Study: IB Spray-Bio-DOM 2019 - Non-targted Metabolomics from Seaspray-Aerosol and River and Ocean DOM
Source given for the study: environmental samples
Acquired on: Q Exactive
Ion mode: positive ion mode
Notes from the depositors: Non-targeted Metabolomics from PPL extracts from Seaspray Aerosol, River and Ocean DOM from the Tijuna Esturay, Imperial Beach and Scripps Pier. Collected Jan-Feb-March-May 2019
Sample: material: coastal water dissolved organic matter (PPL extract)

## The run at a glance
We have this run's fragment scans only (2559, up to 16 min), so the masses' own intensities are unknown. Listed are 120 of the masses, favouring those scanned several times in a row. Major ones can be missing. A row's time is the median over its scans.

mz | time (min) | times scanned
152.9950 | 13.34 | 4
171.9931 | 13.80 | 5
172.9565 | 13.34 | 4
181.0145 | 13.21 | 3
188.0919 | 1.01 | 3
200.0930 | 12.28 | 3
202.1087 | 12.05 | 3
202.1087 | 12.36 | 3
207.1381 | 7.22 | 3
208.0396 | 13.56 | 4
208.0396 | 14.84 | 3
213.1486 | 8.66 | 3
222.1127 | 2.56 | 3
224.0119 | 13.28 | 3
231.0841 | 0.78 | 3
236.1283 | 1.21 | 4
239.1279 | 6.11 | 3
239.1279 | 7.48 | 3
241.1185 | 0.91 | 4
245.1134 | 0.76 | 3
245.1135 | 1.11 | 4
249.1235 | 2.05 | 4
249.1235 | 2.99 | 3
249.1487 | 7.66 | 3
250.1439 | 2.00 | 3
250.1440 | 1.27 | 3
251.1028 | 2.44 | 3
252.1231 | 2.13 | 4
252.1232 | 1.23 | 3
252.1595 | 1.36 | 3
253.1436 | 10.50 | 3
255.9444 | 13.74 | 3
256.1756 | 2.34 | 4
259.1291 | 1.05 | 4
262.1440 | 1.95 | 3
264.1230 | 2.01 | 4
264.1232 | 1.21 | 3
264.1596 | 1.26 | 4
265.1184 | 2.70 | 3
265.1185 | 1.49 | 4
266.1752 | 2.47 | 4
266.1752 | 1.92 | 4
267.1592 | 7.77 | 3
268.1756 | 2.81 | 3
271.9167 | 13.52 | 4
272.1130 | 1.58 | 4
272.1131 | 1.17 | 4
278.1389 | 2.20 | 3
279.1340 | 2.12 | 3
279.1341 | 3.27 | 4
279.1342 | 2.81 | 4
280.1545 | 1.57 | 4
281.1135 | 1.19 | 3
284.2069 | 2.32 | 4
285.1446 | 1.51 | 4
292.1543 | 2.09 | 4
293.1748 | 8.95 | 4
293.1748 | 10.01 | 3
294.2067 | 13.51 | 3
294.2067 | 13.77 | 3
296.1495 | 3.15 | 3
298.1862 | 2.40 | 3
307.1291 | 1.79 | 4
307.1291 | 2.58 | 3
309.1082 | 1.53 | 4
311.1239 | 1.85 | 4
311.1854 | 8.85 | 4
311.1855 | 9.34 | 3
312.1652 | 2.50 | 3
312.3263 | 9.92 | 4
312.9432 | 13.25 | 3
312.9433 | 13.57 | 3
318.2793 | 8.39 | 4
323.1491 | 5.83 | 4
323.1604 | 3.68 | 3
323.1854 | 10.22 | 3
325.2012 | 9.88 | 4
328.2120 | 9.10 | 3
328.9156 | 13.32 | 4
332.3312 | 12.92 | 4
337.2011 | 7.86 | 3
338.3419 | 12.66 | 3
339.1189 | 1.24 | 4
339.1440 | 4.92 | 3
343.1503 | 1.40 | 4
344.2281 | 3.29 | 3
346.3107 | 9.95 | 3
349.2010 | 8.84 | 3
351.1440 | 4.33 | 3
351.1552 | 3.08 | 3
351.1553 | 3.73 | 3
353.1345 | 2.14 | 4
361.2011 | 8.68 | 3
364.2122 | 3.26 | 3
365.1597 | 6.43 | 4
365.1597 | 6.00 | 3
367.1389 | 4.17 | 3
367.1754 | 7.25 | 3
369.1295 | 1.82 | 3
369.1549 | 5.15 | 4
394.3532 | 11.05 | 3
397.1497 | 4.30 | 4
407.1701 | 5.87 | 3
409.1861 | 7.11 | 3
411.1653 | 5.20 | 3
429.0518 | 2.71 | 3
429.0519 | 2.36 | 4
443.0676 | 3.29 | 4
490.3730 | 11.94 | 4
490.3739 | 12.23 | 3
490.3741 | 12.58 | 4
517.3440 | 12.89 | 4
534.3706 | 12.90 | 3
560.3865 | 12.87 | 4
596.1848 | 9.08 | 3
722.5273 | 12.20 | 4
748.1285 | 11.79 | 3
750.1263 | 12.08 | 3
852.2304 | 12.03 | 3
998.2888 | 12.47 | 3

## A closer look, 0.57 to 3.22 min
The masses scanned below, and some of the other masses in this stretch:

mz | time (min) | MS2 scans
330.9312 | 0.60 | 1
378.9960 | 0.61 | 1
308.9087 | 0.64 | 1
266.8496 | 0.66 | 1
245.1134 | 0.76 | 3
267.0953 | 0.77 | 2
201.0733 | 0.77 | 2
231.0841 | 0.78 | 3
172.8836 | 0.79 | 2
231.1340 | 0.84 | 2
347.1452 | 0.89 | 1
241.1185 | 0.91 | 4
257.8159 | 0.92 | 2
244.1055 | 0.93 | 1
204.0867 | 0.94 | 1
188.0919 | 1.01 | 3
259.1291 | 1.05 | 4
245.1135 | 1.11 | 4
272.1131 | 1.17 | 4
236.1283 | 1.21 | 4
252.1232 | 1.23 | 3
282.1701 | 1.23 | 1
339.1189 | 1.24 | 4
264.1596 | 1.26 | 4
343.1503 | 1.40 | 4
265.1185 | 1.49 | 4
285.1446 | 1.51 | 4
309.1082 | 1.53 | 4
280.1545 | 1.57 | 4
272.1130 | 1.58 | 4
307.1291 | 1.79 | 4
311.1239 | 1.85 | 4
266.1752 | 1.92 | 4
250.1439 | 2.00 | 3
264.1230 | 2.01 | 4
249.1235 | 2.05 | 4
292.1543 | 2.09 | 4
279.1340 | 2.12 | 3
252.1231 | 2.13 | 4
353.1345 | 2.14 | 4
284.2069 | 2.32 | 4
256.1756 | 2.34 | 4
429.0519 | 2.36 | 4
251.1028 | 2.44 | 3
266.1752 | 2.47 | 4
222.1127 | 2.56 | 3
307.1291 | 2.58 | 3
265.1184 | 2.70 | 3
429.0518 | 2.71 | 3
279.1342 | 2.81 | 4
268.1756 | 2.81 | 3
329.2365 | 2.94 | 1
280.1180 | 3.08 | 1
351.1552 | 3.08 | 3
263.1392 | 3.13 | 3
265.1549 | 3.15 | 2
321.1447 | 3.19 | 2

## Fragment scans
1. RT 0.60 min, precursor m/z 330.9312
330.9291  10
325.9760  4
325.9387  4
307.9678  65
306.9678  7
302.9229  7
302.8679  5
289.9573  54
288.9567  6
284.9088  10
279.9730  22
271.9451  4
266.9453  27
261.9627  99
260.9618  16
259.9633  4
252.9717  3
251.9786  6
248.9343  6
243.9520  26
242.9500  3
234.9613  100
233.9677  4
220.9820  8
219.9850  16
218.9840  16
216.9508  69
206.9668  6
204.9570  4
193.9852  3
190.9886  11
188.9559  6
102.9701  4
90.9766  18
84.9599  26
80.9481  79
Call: Reads as inorganic or metal-containing ion. Estimated probability 0.80.

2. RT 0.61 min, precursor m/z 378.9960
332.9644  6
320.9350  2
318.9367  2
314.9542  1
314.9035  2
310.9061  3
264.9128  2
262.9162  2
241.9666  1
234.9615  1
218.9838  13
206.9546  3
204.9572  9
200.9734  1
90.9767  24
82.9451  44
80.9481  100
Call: Reads as inorganic or metal-containing ion. Estimated probability 0.65.

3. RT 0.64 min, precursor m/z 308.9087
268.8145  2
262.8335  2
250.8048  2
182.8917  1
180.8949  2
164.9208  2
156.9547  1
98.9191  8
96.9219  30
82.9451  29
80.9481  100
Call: Reads as inorganic or metal-containing ion. Estimated probability 0.80.

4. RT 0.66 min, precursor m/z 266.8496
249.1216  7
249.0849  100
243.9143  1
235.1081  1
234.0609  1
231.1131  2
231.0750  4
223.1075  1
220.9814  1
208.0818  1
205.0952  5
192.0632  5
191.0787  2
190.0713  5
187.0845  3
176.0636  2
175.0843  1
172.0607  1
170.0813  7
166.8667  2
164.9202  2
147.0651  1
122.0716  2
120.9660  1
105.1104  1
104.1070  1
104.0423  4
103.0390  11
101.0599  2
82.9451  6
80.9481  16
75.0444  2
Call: Unassigned.

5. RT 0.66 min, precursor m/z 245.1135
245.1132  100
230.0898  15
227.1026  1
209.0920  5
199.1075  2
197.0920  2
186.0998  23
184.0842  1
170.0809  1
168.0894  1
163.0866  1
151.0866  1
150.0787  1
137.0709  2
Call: Likely Palythine, COC1=C(NCC(=O)O)CC(O)(CO)CC1=N (C10H16N2O5, [M+H]+). Estimated probability 0.79. Likely class: Carboxylic acids and derivatives.
Peak formulas, by exact mass:
- m/z 137.0709 C7H9N2O+
- m/z 151.0866 C8H11N2O+ loss of C2H6O4
- m/z 197.0920 C9H13N2O3+ loss of CH4O2
- m/z 199.1075 C9H15N2O3+ loss of CH2O2
- m/z 209.0920 C10H13N2O3+ loss of 2 H2O
- m/z 227.1026 C10H15N2O4+ loss of H2O
- m/z 230.0898 C9H14N2O5+•
- m/z 245.1132 precursor
Structure candidates for C10H16N2O5 [M+H]+, most likely first:
- Palythine, COC1=C(NCC(=O)O)CC(O)(CO)CC1=N: 79%
- something else: 21%

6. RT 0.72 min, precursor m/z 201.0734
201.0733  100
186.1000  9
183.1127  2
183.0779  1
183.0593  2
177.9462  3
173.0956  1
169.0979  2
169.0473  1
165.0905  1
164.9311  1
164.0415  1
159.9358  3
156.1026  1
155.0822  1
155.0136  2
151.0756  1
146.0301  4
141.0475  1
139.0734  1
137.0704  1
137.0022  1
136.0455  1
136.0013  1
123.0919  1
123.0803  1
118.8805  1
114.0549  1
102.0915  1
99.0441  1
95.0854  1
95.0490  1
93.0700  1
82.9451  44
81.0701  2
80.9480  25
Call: Tentative composition C7H14NaO5+. A better scan would help confirm this.

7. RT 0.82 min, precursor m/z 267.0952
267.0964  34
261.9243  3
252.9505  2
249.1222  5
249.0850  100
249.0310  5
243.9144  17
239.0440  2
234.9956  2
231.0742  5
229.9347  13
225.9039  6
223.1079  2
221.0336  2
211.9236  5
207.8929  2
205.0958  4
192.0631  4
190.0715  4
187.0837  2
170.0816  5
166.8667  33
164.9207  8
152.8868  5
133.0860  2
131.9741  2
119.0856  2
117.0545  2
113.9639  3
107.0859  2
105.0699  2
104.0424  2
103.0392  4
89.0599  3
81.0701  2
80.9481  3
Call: Elutes with scan 5, and together they fit one molecule, C10H16N2O5, as [M+H]+ there and [M+Na]+ here. That would make the ion C10H16N2NaO5+.
Peak formulas, by exact mass:
- m/z 170.0816 C8H12NO3+ loss of C2H4NNaO2
- m/z 192.0631 C8H11NNaO3+ loss of C2H5NO2
- m/z 249.0850 C10H14N2NaO4+ loss of H2O
- m/z 267.0964 precursor

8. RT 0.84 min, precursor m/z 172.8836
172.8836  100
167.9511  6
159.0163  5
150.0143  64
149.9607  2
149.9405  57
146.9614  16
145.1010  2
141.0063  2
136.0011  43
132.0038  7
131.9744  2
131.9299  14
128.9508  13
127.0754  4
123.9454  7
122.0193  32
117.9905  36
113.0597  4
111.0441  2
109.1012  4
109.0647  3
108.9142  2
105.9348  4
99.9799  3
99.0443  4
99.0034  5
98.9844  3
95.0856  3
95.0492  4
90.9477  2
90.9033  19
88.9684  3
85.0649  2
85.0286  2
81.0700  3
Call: No confident match or formula.

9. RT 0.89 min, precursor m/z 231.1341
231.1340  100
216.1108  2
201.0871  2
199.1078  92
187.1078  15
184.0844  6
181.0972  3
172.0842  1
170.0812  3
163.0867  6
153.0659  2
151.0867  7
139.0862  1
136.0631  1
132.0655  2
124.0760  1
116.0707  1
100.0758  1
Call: Likely formula C10H18N2O4 ([M+H]+, ion C10H19N2O4+). Estimated probability 0.97.
Peak formulas, by exact mass:
- m/z 151.0867 C8H11N2O+
- m/z 163.0867 C9H11N2O+
- m/z 187.1078 C8H15N2O3+ loss of C2H4O
- m/z 199.1078 C9H15N2O3+ loss of CH4O
- m/z 231.1340 precursor
Structure candidates for C10H18N2O4 [M+H]+, most likely first:
- COC1=C(NCCO)CC(O)(CO)CC1=N (in silico): 21%
- something else: 79%

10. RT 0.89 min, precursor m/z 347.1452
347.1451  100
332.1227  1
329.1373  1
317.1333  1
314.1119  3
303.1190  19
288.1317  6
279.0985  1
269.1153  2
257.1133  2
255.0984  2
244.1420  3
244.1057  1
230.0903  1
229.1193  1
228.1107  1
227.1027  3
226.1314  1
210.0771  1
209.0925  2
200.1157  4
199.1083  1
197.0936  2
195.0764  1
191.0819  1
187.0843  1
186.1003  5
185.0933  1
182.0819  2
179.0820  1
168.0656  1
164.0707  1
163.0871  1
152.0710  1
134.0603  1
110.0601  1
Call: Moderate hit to Porphyra-334, COC1=C(NC(C(=O)O)C(C)O)CC(O)(CO)CC1=NCC(=O)O; C14H22N2O8 as [M+H]+. The formula is firmer than the structure. Compound class: Organic acids and derivatives > Carboxylic acids and derivatives.
Peak formulas, by exact mass:
- m/z 163.0871 C9H11N2O+
- m/z 182.0819 C9H12NO3+
- m/z 195.0764 C9H11N2O3+
- m/z 199.1083 C9H15N2O3+
- m/z 209.0925 C10H13N2O3+
- m/z 210.0771 C10H12NO4+
- m/z 227.1027 C10H15N2O4+
- m/z 288.1317 C12H20N2O6+•
- m/z 303.1190 C12H19N2O7+ loss of C2H4O
- m/z 347.1451 precursor

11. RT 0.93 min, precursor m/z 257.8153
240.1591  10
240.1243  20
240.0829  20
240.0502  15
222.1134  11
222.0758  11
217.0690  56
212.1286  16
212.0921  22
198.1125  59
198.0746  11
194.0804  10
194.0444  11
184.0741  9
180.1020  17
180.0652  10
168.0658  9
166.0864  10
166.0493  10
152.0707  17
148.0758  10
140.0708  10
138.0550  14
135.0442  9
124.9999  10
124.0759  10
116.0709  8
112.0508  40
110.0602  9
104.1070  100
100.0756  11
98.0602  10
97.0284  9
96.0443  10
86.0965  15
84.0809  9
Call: Unknown.

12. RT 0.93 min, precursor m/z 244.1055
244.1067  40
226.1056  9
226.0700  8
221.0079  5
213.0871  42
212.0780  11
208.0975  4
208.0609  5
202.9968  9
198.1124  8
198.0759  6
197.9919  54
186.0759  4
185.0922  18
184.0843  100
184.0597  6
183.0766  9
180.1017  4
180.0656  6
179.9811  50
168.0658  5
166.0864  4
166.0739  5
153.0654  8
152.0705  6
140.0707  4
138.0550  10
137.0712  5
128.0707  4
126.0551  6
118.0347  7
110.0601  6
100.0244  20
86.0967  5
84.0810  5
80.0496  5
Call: Neutral losses: C2H4O2 to 184.0843. Small ions: 168.0658 C8H10NO3+, 152.0705 C8H10NO2+, 138.0550 C7H8NO2+, 137.0712 C7H9N2O+, 126.0551 C6H8NO2+, 110.0601 C6H8NO+.

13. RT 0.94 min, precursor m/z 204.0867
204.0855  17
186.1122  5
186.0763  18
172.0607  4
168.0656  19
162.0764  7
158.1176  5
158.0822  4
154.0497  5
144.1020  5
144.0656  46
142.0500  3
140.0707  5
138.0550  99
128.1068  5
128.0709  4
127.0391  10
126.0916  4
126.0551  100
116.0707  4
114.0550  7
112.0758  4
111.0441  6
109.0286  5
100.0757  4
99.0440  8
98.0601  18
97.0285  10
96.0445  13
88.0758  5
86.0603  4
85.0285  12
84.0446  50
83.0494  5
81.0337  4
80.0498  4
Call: The ion is C8H14NO5+. Estimated probability 1.00.
Peak formulas, by exact mass:
- m/z 83.0494 C5H7O+
- m/z 84.0446 C4H6NO+
- m/z 85.0285 C4H5O2+
- m/z 88.0758 C4H10NO+
- m/z 96.0445 C5H6NO+
- m/z 97.0285 C5H5O2+
- m/z 98.0601 C5H8NO+
- m/z 99.0440 C5H7O2+
- m/z 109.0286 C6H5O2+
- m/z 111.0441 C6H7O2+ loss of C2H7NO3
- m/z 114.0550 C5H8NO2+ loss of C3H6O3
- m/z 126.0551 C6H8NO2+ loss of C2H6O3
- m/z 127.0391 C6H7O3+ loss of C2H7NO2
- m/z 128.0709 C6H10NO2+ loss of C2H4O3
- m/z 138.0550 C7H8NO2+
- m/z 140.0707 C7H10NO2+ loss of CH2O2 + H2O
- m/z 144.0656 C6H10NO3+ loss of C2H4O2
- m/z 154.0497 C7H8NO3+
- m/z 162.0764 C6H12NO4+ loss of C2H2O
- m/z 168.0656 C8H10NO3+ loss of 2 H2O
- m/z 186.0763 C8H12NO4+ loss of H2O
- m/z 204.0855 precursor

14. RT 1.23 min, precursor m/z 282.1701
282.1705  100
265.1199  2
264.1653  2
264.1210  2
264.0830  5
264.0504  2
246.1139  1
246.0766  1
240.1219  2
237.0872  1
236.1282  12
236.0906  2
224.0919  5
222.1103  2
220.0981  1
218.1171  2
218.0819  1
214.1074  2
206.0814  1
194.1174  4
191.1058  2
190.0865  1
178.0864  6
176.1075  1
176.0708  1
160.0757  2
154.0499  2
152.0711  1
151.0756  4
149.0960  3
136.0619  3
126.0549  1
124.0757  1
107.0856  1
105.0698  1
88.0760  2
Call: Likely formula C15H23NO4 ([M+H]+, ion C15H24NO4+). Estimated probability 0.83.
Peak formulas, by exact mass:
- m/z 88.0760 C4H10NO+
- m/z 105.0698 C8H9+
- m/z 107.0856 C8H11+
- m/z 124.0757 C7H10NO+
- m/z 126.0549 C6H8NO2+
- m/z 149.0960 C10H13O+
- m/z 151.0756 C9H11O2+
- m/z 152.0711 C8H10NO2+
- m/z 154.0499 C7H8NO3+
- m/z 176.1075 C11H14NO+
- m/z 178.0864 C10H12NO2+
- m/z 194.1174 C11H16NO2+ loss of C4H8O2
- m/z 214.1074 C10H16NO4+ loss of C5H8
- m/z 218.1171 C13H16NO2+
- m/z 224.0919 C11H14NO4+ loss of C4H10
- m/z 236.1282 C13H18NO3+ loss of C2H6O
- m/z 282.1705 precursor

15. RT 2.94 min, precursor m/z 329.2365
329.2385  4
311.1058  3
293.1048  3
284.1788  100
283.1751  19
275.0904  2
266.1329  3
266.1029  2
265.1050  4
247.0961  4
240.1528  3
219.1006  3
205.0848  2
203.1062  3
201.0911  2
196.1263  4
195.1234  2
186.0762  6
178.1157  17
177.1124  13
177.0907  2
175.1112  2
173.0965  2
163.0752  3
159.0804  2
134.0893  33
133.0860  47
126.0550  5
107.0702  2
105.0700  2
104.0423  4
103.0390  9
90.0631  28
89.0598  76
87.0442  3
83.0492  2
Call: Tentative composition C14H34NO7+. The selected precursor is its M+1 isotope peak.

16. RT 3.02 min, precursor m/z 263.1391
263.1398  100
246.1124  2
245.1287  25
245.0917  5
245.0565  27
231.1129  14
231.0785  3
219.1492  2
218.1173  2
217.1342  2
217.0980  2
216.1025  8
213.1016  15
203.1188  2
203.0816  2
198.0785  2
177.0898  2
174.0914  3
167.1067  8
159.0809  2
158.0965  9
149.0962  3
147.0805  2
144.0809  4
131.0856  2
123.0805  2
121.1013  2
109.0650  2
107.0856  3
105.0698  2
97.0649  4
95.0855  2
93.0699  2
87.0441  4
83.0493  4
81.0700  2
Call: The ion is C14H19N2O3+. Estimated probability 0.99.
Peak formulas, by exact mass:
- m/z 81.0700 C6H9+
- m/z 83.0493 C5H7O+
- m/z 87.0441 C4H7O2+
- m/z 93.0699 C7H9+
- m/z 95.0855 C7H11+
- m/z 97.0649 C6H9O+
- m/z 105.0698 C8H9+
- m/z 107.0856 C8H11+
- m/z 109.0650 C7H9O+
- m/z 121.1013 C9H13+
- m/z 123.0805 C8H11O+
- m/z 131.0856 C10H11+
- m/z 144.0809 C10H10N+
- m/z 147.0805 C10H11O+
- m/z 149.0962 C10H13O+
- m/z 158.0965 C11H12N+
- m/z 159.0809 C11H11O+
- m/z 167.1067 C10H15O2+ loss of C4H4N2O
- m/z 174.0914 C11H12NO+ loss of C3H7NO2
- m/z 203.0816 C11H11N2O2+ loss of C3H8O
- m/z 203.1188 C12H15N2O+ loss of C2H4O2
- m/z 213.1016 C13H13N2O+
- m/z 216.1025 C13H14NO2+ loss of CH5NO
- m/z 217.0980 C12H13N2O2+ loss of C2H6O
- m/z 217.1342 C13H17N2O+ loss of CH2O2
- m/z 218.1173 C13H16NO2+ loss of CH3NO
- m/z 219.1492 C13H19N2O+ loss of CO2
- m/z 231.1129 C13H15N2O2+ loss of CH4O
- m/z 245.1287 C14H17N2O2+ loss of H2O
- m/z 246.1124 C14H16NO3+ loss of NH3
- m/z 263.1398 precursor

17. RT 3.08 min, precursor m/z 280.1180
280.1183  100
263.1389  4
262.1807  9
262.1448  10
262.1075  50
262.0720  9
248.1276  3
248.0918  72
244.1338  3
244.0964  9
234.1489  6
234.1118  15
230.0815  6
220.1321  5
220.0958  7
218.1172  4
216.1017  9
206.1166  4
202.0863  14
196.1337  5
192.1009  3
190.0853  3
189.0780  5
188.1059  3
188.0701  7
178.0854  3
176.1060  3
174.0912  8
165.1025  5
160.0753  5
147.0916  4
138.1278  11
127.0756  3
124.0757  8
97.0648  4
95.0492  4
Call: The ion is C14H18NO5+. Estimated probability 1.00.
Peak formulas, by exact mass:
- m/z 95.0492 C6H7O+
- m/z 97.0648 C6H9O+
- m/z 124.0757 C7H10NO+
- m/z 160.0753 C10H10NO+
- m/z 174.0912 C11H12NO+
- m/z 178.0854 C10H12NO2+
- m/z 188.0701 C11H10NO2+ loss of C3H8O3
- m/z 196.1337 C11H18NO2+ loss of C3O3
- m/z 202.0863 C12H12NO2+ loss of C2H6O3
- m/z 216.1017 C13H14NO2+ loss of CH2O2 + H2O
- m/z 218.1172 C13H16NO2+ loss of CH2O3
- m/z 230.0815 C13H12NO3+
- m/z 234.1118 C13H16NO3+ loss of CH2O2
- m/z 244.0964 C14H14NO3+ loss of 2 H2O
- m/z 248.0918 C13H14NO4+ loss of CH4O
- m/z 262.1075 C14H16NO4+ loss of H2O
- m/z 280.1183 precursor

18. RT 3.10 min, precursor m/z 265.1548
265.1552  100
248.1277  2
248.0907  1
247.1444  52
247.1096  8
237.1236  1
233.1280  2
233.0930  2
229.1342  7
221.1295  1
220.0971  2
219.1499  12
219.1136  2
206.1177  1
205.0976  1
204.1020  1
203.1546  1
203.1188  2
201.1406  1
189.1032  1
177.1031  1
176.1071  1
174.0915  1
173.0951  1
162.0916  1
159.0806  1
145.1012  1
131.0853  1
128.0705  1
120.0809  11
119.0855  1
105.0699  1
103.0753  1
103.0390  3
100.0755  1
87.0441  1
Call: The ion is C14H21N2O3+. Estimated probability 1.00.
Peak formulas, by exact mass:
- m/z 103.0390 C4H7O3+
- m/z 120.0809 C8H10N+
- m/z 203.1188 C12H15N2O+ loss of C2H6O2
- m/z 219.1499 C13H19N2O+ loss of CH2O2
- m/z 229.1342 C14H17N2O+ loss of 2 H2O
- m/z 247.1444 C14H19N2O2+ loss of H2O
- m/z 248.1277 C14H18NO3+ loss of NH3
- m/z 265.1552 precursor

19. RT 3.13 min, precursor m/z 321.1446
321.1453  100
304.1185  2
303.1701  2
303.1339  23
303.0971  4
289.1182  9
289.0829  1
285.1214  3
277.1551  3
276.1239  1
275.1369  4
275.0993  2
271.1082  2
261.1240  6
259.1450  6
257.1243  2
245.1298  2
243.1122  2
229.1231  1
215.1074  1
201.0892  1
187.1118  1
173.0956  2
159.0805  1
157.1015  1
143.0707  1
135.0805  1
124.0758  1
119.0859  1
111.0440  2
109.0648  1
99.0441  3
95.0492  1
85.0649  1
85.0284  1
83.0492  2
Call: The ion is C16H21N2O5+. Estimated probability 1.00.
Peak formulas, by exact mass:
- m/z 83.0492 C5H7O+
- m/z 85.0284 C4H5O2+
- m/z 85.0649 C5H9O+
- m/z 95.0492 C6H7O+
- m/z 99.0441 C5H7O2+
- m/z 109.0648 C7H9O+
- m/z 111.0440 C6H7O2+
- m/z 119.0859 C9H11+
- m/z 124.0758 C7H10NO+
- m/z 135.0805 C9H11O+
- m/z 143.0707 C7H11O3+
- m/z 157.1015 C12H13+
- m/z 159.0805 C11H11O+
- m/z 173.0956 C12H13O+
- m/z 187.1118 C13H15O+
- m/z 215.1074 C14H15O2+
- m/z 229.1231 C15H17O2+ loss of CH4N2O3
- m/z 243.1122 C14H15N2O2+ loss of C2H6O3
- m/z 259.1450 C15H19N2O2+ loss of CH2O3
- m/z 261.1240 C14H17N2O3+ loss of C2H4O2
- m/z 271.1082 C15H15N2O3+
- m/z 276.1239 C15H18NO4+ loss of CH3NO
- m/z 277.1551 C15H21N2O3+ loss of CO2
- m/z 289.1182 C15H17N2O4+ loss of CH4O
- m/z 303.1339 C16H19N2O4+ loss of H2O
- m/z 304.1185 C16H18NO5+ loss of NH3
- m/z 321.1453 precursor

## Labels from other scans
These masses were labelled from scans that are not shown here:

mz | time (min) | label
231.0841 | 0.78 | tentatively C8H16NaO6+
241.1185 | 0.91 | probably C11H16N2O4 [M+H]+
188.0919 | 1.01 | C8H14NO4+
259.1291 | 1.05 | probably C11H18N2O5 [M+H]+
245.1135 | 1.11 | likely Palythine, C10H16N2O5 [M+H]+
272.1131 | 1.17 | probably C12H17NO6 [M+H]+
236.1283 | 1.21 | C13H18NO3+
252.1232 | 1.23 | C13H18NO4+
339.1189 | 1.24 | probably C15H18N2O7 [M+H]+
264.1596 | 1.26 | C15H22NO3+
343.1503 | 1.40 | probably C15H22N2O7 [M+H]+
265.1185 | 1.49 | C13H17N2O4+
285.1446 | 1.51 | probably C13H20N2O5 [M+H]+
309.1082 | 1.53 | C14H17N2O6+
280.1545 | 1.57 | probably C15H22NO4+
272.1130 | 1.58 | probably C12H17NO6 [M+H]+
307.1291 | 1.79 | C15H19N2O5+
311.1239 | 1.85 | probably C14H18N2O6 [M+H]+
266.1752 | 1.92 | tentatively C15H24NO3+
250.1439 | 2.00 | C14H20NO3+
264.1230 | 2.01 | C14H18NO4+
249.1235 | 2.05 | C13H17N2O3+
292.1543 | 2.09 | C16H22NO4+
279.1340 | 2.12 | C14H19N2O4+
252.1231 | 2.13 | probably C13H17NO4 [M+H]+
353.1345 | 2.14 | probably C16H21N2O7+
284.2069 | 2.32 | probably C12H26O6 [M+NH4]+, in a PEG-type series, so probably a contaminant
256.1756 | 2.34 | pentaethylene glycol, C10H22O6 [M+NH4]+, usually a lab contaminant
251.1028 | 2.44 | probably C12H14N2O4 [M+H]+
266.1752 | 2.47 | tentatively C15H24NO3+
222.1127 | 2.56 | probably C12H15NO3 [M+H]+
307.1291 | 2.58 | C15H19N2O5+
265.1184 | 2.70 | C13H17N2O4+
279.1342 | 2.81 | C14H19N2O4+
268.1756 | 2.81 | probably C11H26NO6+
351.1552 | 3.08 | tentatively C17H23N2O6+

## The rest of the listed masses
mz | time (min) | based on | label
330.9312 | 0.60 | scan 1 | probably an inorganic or metal-containing ion
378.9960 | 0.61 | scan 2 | probably an inorganic or metal-containing ion
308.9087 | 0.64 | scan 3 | probably an inorganic or metal-containing ion
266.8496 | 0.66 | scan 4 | not assigned
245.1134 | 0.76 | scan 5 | likely Palythine, C10H16N2O5 [M+H]+
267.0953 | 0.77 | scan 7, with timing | probably [M+Na]+ of the molecule that gives 245.1134 (likely Palythine)
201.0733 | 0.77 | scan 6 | tentatively C7H14NaO5+
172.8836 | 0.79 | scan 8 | not assigned
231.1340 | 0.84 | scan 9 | probably C10H18N2O4 [M+H]+
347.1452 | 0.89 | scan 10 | tentatively Porphyra-334 or an isomer, C14H22N2O8 [M+H]+
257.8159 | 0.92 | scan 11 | not assigned
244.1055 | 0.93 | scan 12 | not assigned
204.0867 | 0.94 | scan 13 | C8H14NO5+
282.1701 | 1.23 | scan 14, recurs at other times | probably C15H23NO4 [M+H]+ (perhaps background, or a peak's tail)
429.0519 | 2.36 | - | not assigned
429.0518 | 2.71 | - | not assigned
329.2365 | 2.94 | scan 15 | perhaps an isotope peak of C14H34NO7+
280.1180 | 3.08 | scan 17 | C14H18NO5+
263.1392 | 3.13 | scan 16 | C14H19N2O3+
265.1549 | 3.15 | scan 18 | C14H21N2O3+
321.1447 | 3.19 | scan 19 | C16H21N2O5+

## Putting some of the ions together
- At 0.76 min, 2 masses probably come from one molecule, likely Palythine (C10H16N2O5): 245.1134 [M+H]+ and 267.0953 [M+Na]+.